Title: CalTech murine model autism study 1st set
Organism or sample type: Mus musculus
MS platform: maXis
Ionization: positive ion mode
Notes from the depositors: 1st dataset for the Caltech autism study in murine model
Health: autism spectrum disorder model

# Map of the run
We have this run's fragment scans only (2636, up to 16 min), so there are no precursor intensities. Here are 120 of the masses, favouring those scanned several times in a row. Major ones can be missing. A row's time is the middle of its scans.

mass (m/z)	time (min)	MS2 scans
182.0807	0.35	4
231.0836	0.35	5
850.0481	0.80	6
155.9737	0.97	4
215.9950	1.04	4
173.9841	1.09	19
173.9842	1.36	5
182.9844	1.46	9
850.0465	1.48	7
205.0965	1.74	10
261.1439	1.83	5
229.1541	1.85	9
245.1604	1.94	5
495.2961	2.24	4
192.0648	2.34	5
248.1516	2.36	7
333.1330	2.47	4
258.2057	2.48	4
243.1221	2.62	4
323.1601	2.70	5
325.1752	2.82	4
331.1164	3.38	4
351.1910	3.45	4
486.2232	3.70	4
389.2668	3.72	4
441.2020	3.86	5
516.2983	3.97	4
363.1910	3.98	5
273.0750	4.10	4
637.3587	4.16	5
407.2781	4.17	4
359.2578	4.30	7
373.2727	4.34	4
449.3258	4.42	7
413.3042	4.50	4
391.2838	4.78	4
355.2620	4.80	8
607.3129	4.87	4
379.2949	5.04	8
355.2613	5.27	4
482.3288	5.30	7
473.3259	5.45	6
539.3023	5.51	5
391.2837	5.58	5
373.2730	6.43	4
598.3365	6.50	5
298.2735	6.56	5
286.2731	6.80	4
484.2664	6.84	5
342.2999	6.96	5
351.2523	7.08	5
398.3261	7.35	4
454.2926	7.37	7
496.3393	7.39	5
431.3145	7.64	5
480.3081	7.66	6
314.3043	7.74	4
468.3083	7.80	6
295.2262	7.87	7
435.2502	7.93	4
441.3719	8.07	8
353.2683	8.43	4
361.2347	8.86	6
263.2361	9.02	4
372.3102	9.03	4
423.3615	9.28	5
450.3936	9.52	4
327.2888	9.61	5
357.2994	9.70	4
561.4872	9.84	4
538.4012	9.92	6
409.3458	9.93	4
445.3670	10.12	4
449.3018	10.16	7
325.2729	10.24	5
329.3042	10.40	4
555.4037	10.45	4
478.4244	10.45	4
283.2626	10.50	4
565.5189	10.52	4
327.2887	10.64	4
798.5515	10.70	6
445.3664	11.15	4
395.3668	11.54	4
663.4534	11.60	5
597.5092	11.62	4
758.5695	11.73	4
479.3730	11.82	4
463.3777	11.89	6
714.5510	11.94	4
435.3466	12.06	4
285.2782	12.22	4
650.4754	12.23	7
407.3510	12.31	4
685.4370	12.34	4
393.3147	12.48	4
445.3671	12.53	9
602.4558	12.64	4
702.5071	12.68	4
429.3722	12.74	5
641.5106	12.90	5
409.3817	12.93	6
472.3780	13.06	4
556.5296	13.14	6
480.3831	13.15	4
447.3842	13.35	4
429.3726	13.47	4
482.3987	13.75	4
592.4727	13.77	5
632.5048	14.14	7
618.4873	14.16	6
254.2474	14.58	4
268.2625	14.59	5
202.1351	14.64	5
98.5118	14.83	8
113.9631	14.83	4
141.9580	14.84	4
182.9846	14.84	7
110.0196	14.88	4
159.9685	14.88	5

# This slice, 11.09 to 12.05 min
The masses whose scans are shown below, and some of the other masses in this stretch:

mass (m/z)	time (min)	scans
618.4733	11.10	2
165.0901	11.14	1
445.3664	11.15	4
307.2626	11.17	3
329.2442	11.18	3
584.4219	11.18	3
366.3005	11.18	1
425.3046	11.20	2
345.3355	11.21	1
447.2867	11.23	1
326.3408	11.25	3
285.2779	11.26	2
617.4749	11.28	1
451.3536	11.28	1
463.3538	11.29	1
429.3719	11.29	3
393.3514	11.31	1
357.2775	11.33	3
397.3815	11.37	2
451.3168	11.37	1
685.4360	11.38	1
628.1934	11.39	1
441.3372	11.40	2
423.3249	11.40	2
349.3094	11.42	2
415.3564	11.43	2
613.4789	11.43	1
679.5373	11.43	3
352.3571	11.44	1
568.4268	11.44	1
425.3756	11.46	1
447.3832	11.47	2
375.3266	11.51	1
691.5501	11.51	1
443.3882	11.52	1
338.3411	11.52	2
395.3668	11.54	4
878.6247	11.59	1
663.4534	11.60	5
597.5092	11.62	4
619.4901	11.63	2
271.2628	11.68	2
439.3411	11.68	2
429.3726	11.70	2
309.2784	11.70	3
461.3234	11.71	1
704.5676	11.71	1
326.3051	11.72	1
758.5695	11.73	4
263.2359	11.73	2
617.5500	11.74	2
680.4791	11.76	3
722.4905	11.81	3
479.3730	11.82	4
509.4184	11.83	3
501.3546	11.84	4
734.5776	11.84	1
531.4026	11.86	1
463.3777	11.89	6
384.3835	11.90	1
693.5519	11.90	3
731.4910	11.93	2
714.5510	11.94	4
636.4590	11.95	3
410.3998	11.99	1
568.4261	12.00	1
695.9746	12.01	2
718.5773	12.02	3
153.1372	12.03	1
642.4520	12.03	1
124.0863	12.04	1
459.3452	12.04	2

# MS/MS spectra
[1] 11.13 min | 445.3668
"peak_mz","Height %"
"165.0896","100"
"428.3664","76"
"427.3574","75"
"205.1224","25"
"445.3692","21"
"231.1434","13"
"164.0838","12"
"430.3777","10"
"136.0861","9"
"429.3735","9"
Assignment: Ion formula probably C29H49O3+. This scan alone may not settle the call.
Fragment ions:
165.0896 C10H13O2+
205.1224 C13H17O2+
427.3574 C29H47O2+ (loss of H2O)
445.3692 C29H49O3+ precursor

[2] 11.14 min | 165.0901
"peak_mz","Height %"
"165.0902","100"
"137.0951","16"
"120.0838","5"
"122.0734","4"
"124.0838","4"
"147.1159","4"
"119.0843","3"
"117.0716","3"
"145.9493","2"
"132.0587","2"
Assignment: Ion formula C10H13O2+; adduct and structure open. May be an in-source fragment.

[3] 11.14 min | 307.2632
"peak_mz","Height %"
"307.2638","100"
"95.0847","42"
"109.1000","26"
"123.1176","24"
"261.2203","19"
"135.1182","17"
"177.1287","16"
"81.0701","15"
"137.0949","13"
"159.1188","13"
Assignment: Ion formula C20H35O2+; adduct and structure open. This scan alone may not settle the call.

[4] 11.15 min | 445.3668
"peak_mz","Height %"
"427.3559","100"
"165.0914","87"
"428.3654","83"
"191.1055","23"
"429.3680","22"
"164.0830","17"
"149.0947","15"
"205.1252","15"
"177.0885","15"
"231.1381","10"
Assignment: Ion formula probably C29H49O3+. This scan alone may not settle the call.
Fragment ions:
149.0947 C10H13O+
164.0830 C10H12O2+•
165.0914 C10H13O2+
191.1055 C12H15O2+
231.1381 C15H19O2+
427.3559 C29H47O2+ (loss of H2O)
428.3654 C29H48O2+•

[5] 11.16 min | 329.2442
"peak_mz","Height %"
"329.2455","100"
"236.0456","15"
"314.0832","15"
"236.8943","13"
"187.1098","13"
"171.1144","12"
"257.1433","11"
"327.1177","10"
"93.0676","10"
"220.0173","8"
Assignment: Ion formula C20H34NaO2+; adduct and structure open. Another ion of the same compound would help confirm this.

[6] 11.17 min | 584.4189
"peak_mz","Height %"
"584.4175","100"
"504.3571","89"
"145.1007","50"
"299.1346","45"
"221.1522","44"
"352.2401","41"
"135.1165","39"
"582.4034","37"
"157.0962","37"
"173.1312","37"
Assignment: Small ions: 173.1312 C13H17+, 145.1007 C11H13+, 135.1165 C10H15+.

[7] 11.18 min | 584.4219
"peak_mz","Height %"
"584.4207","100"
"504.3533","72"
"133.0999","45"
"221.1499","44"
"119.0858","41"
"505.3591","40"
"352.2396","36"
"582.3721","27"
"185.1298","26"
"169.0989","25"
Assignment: Small ions: 119.0858 C9H11+.

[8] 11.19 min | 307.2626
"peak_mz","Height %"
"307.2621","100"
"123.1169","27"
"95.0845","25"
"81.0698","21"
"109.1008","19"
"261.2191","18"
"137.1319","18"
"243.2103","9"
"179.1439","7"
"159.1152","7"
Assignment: Ion C20H35O2+, likely [M+H]+ of C20H34O2; structure open.
Fragment ions:
81.0698 C6H9+
95.0845 C7H11+
109.1008 C8H13+ (loss of C12H22O2)
123.1169 C9H15+ (loss of C11H20O2)
137.1319 C10H17+ (loss of C10H18O2)
243.2103 C18H27+
307.2621 C20H35O2+ precursor

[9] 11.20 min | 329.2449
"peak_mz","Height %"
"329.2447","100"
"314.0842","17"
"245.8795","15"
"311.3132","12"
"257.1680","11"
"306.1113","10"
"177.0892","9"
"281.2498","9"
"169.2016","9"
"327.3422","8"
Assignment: Elutes with scan 8, and the two masses fit one molecule, C20H34O2, as [M+H]+ there and [M+Na]+ here. That would make the ion C20H34NaO2+.

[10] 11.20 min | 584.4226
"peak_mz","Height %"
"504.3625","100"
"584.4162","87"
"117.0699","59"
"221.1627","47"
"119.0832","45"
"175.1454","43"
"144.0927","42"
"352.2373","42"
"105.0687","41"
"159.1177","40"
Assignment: Small ions: 117.0699 C9H9+.

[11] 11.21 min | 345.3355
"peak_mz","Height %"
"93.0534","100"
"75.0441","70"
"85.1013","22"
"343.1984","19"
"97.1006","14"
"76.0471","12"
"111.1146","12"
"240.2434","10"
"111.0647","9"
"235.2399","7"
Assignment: Small ions: 97.1006 C7H13+, 85.1013 C6H13+, 75.0441 C3H7O2+.

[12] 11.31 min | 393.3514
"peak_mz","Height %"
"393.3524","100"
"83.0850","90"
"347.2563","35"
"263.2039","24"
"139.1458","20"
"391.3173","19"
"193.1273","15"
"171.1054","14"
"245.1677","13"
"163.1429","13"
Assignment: Small ions: 163.1429 C7H19N2O2+, 83.0850 C6H11+.

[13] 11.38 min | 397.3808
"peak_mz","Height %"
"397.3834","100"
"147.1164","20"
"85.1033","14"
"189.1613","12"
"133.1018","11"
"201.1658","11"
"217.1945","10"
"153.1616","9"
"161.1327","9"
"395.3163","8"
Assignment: Ion formula C29H49+; adduct and structure open. This scan alone may not settle the call.

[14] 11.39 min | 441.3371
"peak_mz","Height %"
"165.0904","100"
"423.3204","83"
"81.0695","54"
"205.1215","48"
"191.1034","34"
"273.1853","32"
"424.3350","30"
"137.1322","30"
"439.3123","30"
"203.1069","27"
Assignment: Ion formula probably C29H45O3+.

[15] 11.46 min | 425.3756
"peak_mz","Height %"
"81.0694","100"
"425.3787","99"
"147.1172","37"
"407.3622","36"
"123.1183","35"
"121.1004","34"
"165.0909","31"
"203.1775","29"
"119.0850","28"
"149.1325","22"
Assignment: Ion formula probably C30H49O+.

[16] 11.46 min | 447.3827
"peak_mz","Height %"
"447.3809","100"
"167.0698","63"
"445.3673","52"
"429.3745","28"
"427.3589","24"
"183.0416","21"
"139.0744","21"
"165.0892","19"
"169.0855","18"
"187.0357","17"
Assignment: Ion formula probably C29H51O3+.

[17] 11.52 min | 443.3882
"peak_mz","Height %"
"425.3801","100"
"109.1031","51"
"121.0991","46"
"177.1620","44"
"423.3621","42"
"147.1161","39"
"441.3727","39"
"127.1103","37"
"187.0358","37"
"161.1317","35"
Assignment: Small ions: 161.1317 C12H17+, 147.1161 C11H15+.

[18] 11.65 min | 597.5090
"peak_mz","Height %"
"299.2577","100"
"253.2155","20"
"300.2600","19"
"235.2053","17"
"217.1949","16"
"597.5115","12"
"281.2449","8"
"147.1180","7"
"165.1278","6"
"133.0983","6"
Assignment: Ion formula probably C36H69O6+.
Fragment ions:
165.1278 C11H17O+
217.1949 C16H25+
235.2053 C16H27O+
253.2155 C16H29O2+
299.2577 C18H35O3+
597.5115 C36H69O6+ precursor

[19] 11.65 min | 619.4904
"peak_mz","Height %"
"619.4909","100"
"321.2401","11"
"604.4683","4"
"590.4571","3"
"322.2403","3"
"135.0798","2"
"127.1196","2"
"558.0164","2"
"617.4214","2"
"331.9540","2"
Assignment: Ion formula probably C36H68NaO6+. This scan alone may not settle the call.

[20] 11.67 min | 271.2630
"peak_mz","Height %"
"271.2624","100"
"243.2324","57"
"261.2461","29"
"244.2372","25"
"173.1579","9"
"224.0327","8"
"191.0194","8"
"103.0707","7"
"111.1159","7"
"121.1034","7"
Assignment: Ion formula probably C17H35O2+. This scan alone may not settle the call.

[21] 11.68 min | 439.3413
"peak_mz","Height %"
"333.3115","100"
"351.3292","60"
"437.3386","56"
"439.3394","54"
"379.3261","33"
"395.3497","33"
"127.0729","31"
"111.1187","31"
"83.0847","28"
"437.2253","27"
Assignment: Ion formula probably C26H47O5+. Some main peaks are unassigned, so the spectrum may be mixed.

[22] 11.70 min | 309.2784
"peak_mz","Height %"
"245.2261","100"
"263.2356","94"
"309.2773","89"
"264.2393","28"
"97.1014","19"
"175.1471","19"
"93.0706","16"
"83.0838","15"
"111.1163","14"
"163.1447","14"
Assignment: Ion formula C20H37O2+; adduct and structure open. This scan alone may not settle the call.
Fragment ions:
97.1014 C7H13+
111.1163 C8H15+ (loss of C12H22O2)
245.2261 C18H29+
263.2356 C18H31O+ (loss of C2H6O)
309.2773 C20H37O2+ precursor

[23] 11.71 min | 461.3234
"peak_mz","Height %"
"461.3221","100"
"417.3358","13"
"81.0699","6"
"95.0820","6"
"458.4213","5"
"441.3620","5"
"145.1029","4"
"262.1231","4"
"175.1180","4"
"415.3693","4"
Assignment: Small ions: 81.0699 C6H9+.

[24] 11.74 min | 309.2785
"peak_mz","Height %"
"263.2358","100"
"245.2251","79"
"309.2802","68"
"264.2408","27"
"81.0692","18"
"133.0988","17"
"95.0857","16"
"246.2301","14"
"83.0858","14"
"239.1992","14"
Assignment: Neutral losses: C2H6O to 263.2358. Ranked ion formulas (unconfirmed): C20H37O2+ 0.76. If right, neutral C20H36O2, [M+H]+. If C20H37O2+: peaks explained: 263.2358 C18H31O+, 245.2251 C18H29+, 239.1992 C15H27O2+, 95.0857 C7H11+, 83.0858 C6H11+, 81.0692 C6H9+.

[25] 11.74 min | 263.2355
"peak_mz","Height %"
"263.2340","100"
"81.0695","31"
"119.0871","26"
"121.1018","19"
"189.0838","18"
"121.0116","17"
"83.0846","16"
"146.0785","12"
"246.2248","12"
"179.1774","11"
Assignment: Small ions: 83.0846 C6H11+, 81.0695 C6H9+.

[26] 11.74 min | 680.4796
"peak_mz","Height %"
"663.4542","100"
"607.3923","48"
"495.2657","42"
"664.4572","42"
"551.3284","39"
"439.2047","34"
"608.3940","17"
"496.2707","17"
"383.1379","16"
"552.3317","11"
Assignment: Likely Tris(2,4-di-tert-butylphenyl)phosphate, CC(C)(C)c1ccc(OP(=O)(Oc2ccc(C(C)(C)C)cc2C(C)(C)C)Oc2ccc(C(C)(C)C)cc2C(C)(C)C)c(C(C)(C)C)c1 or a close isomer (C42H63O4P, [M+NH4]+).
Ranked candidates for C42H63O4P [M+NH4]+:
Tris(2,4-di-tert-butylphenyl)phosphate, CC(C)(C)c1ccc(OP(=O)(Oc2ccc(C(C)(C)C)cc2C(C)(C)C)Oc2ccc(C(C)(C)C)cc2C(C)(C)C)c(C(C)(C)C)c1 (0.39)
not listed (0.61)
Fragment ions:
383.1379 C22H24O4P+
495.2657 C30H40O4P+ (loss of C12H27N)
551.3284 C34H48O4P+ (loss of C8H19N)
663.4542 C42H64O4P+ (loss of NH3)

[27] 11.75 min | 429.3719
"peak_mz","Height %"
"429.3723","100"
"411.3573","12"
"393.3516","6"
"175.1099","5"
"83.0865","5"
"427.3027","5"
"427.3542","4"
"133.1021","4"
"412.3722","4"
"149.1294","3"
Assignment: Ion formula probably C29H49O2+.

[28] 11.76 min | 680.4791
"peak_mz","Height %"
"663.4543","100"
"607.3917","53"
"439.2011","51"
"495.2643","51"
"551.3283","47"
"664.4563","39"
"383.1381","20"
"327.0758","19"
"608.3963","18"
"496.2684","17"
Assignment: Tentatively Tris(2,4-di-tert-butylphenyl)phosphate, CC(C)(C)c1ccc(OP(=O)(Oc2ccc(C(C)(C)C)cc2C(C)(C)C)Oc2ccc(C(C)(C)C)cc2C(C)(C)C)c(C(C)(C)C)c1 (C42H63O4P, [M+NH4]+). Likely class: Organic phosphoric acids and derivatives.
Ranked candidates for C42H63O4P [M+NH4]+:
Tris(2,4-di-tert-butylphenyl)phosphate, CC(C)(C)c1ccc(OP(=O)(Oc2ccc(C(C)(C)C)cc2C(C)(C)C)Oc2ccc(C(C)(C)C)cc2C(C)(C)C)c(C(C)(C)C)c1 (0.65)
not listed (0.35)
Fragment ions:
327.0758 C18H16O4P+
383.1381 C22H24O4P+
439.2011 C26H32O4P+
495.2643 C30H40O4P+ (loss of C12H27N)
551.3283 C34H48O4P+ (loss of C8H19N)
607.3917 C38H56O4P+ (loss of C4H11N)
663.4543 C42H64O4P+ (loss of NH3)

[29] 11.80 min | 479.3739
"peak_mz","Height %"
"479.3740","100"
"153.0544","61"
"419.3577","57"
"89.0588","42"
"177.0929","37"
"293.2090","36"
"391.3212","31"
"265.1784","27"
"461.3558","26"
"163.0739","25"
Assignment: Ion formula C29H51O5+; adduct and structure open. This scan alone may not settle the call.

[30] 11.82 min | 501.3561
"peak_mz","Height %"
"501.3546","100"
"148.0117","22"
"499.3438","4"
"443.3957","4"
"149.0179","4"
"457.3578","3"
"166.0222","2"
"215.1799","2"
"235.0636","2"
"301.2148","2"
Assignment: Ion C29H50NaO5+, likely [M+Na]+ of C29H50O5; structure open. Another ion of the same compound would help confirm this.
Fragment ions:
148.0117 C6H5NaO3+•
301.2148 C20H29O2+
501.3546 C29H50NaO5+ precursor

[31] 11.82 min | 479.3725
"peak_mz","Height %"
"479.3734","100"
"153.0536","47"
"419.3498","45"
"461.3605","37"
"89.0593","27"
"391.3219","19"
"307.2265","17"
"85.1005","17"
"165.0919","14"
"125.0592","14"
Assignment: Comes out with scan 30, and together they fit one molecule, C29H50O5, as [M+Na]+ there and [M+H]+ here. So this ion is probably C29H51O5+.
Fragment ions:
85.1005 C6H13+
125.0592 C7H9O2+
153.0536 C8H9O3+
307.2265 C19H31O3+ (loss of C10H20O2)
419.3498 C27H47O3+ (loss of C2H4O2)
461.3605 C29H49O4+ (loss of H2O)
479.3734 C29H51O5+ precursor

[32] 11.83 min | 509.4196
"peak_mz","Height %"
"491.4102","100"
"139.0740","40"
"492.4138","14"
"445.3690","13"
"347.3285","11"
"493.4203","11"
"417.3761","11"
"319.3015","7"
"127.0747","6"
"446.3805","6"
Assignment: Ion formula probably C31H57O5+. This scan alone may not settle the call.
Fragment ions:
127.0747 C7H11O2+
139.0740 C8H11O2+
347.3285 C24H43O+ (loss of C7H14O4)
491.4102 C31H55O4+ (loss of H2O)

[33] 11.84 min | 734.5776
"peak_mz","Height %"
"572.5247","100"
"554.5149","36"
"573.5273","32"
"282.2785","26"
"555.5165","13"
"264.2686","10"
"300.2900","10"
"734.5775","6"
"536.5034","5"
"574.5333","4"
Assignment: Ion C40H80NO10+, likely [M+H]+ of C40H79NO10; structure open.
Fragment ions:
264.2686 C18H34N+
282.2785 C18H36NO+
300.2900 C18H38NO2+
536.5034 C34H66NO3+ (loss of C6H14O7)
554.5149 C34H68NO4+ (loss of C6H12O6)
572.5247 C34H70NO5+ (loss of C6H10O5)
734.5775 C40H80NO10+ precursor

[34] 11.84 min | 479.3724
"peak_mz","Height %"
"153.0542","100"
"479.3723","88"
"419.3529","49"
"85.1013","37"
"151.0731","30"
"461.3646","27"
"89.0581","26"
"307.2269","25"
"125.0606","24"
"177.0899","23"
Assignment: Appears at about the same time as scan 30, and the two masses fit one molecule, C29H50O5, as [M+Na]+ there and [M+H]+ here. So this ion is probably C29H51O5+.

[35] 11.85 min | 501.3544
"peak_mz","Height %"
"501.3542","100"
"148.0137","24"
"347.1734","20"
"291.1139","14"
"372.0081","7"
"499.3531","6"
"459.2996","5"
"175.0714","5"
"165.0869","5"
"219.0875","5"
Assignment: Ion formula C29H50NaO5+; adduct and structure open. Another ion of the same compound would help confirm this.

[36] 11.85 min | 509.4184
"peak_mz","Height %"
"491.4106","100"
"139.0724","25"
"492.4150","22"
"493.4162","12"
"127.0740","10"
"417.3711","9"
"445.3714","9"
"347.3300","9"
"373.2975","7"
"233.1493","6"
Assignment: Ion C31H57O5+, likely [M+H]+ of C31H56O5; structure open.

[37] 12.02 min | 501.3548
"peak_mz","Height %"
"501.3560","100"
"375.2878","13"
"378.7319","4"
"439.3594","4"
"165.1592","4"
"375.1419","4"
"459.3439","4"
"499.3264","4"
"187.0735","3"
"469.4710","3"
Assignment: Ion formula probably C29H50NaO5+. Another ion of the same compound would help confirm this.

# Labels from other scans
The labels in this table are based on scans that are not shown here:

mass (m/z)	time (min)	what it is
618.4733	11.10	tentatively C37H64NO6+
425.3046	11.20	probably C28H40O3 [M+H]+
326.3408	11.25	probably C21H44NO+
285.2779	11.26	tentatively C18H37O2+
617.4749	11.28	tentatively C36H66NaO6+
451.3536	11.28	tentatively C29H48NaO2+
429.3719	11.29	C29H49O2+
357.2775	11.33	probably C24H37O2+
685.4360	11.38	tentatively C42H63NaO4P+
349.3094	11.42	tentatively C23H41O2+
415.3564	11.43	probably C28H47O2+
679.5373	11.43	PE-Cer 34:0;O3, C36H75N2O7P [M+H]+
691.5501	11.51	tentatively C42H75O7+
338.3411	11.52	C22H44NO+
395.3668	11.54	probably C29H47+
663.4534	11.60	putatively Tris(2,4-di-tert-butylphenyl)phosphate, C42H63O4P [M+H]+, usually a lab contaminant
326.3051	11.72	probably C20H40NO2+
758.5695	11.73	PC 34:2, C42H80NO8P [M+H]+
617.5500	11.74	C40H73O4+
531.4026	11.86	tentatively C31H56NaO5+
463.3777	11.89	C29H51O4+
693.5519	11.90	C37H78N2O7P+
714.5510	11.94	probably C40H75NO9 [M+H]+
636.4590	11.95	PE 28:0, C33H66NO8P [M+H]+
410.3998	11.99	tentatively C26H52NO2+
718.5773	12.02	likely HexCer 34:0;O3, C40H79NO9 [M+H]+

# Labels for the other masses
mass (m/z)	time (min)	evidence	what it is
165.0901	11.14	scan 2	probably C10H13O2+
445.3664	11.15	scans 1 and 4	tentatively C29H49O3+
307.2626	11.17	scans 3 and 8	probably C20H34O2 [M+H]+
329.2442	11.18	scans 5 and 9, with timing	probably [M+Na]+ of the molecule that gives 307.2626 (C20H34O2)
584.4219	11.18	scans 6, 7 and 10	unlabelled
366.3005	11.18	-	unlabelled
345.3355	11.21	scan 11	unlabelled
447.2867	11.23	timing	probably [M+Na]+ of the molecule that gives 425.3046 (C28H40O3)
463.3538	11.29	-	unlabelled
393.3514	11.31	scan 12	unlabelled
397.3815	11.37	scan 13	probably C29H49+
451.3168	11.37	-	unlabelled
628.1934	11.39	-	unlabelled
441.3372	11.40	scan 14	tentatively C29H45O3+
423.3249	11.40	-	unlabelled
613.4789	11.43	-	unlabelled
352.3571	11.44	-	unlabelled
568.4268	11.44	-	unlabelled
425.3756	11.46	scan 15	tentatively C30H49O+
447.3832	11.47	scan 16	tentatively C29H51O3+
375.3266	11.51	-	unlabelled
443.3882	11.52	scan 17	unlabelled
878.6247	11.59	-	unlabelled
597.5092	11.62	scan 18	tentatively C36H69O6+
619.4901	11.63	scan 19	tentatively C36H68NaO6+
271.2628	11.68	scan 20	tentatively C17H35O2+
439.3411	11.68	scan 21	tentatively C26H47O5+ (the spectrum may be mixed)
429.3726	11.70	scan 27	tentatively C29H49O2+
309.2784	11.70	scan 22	probably C20H37O2+
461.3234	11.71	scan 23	unlabelled
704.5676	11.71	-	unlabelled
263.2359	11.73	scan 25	unlabelled
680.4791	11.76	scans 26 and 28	likely Tris(2,4-di-tert-butylphenyl)phosphate or an isomer, C42H63O4P [M+NH4]+, usually a lab contaminant
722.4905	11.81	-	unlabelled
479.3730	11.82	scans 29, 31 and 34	probably C29H50O5 [M+H]+
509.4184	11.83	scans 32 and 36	probably C31H56O5 [M+H]+
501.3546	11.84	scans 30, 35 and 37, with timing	probably [M+Na]+ of the molecule that gives 479.3730 (C29H50O5)
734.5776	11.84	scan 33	probably C40H79NO10 [M+H]+
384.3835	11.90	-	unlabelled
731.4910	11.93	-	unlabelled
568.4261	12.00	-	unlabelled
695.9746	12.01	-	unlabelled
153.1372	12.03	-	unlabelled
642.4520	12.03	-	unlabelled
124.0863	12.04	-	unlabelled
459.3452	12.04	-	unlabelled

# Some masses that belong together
- At 11.17 min, 2 masses probably come from one molecule, C20H34O2: 307.2626 [M+H]+ and 329.2442 [M+Na]+.
- At 11.20 min, 2 masses probably come from one molecule, C28H40O3: 425.3046 [M+H]+ and 447.2867 [M+Na]+.
- At 11.82 min, 2 masses probably come from one molecule, C29H50O5: 479.3730 [M+H]+ and 501.3546 [M+Na]+.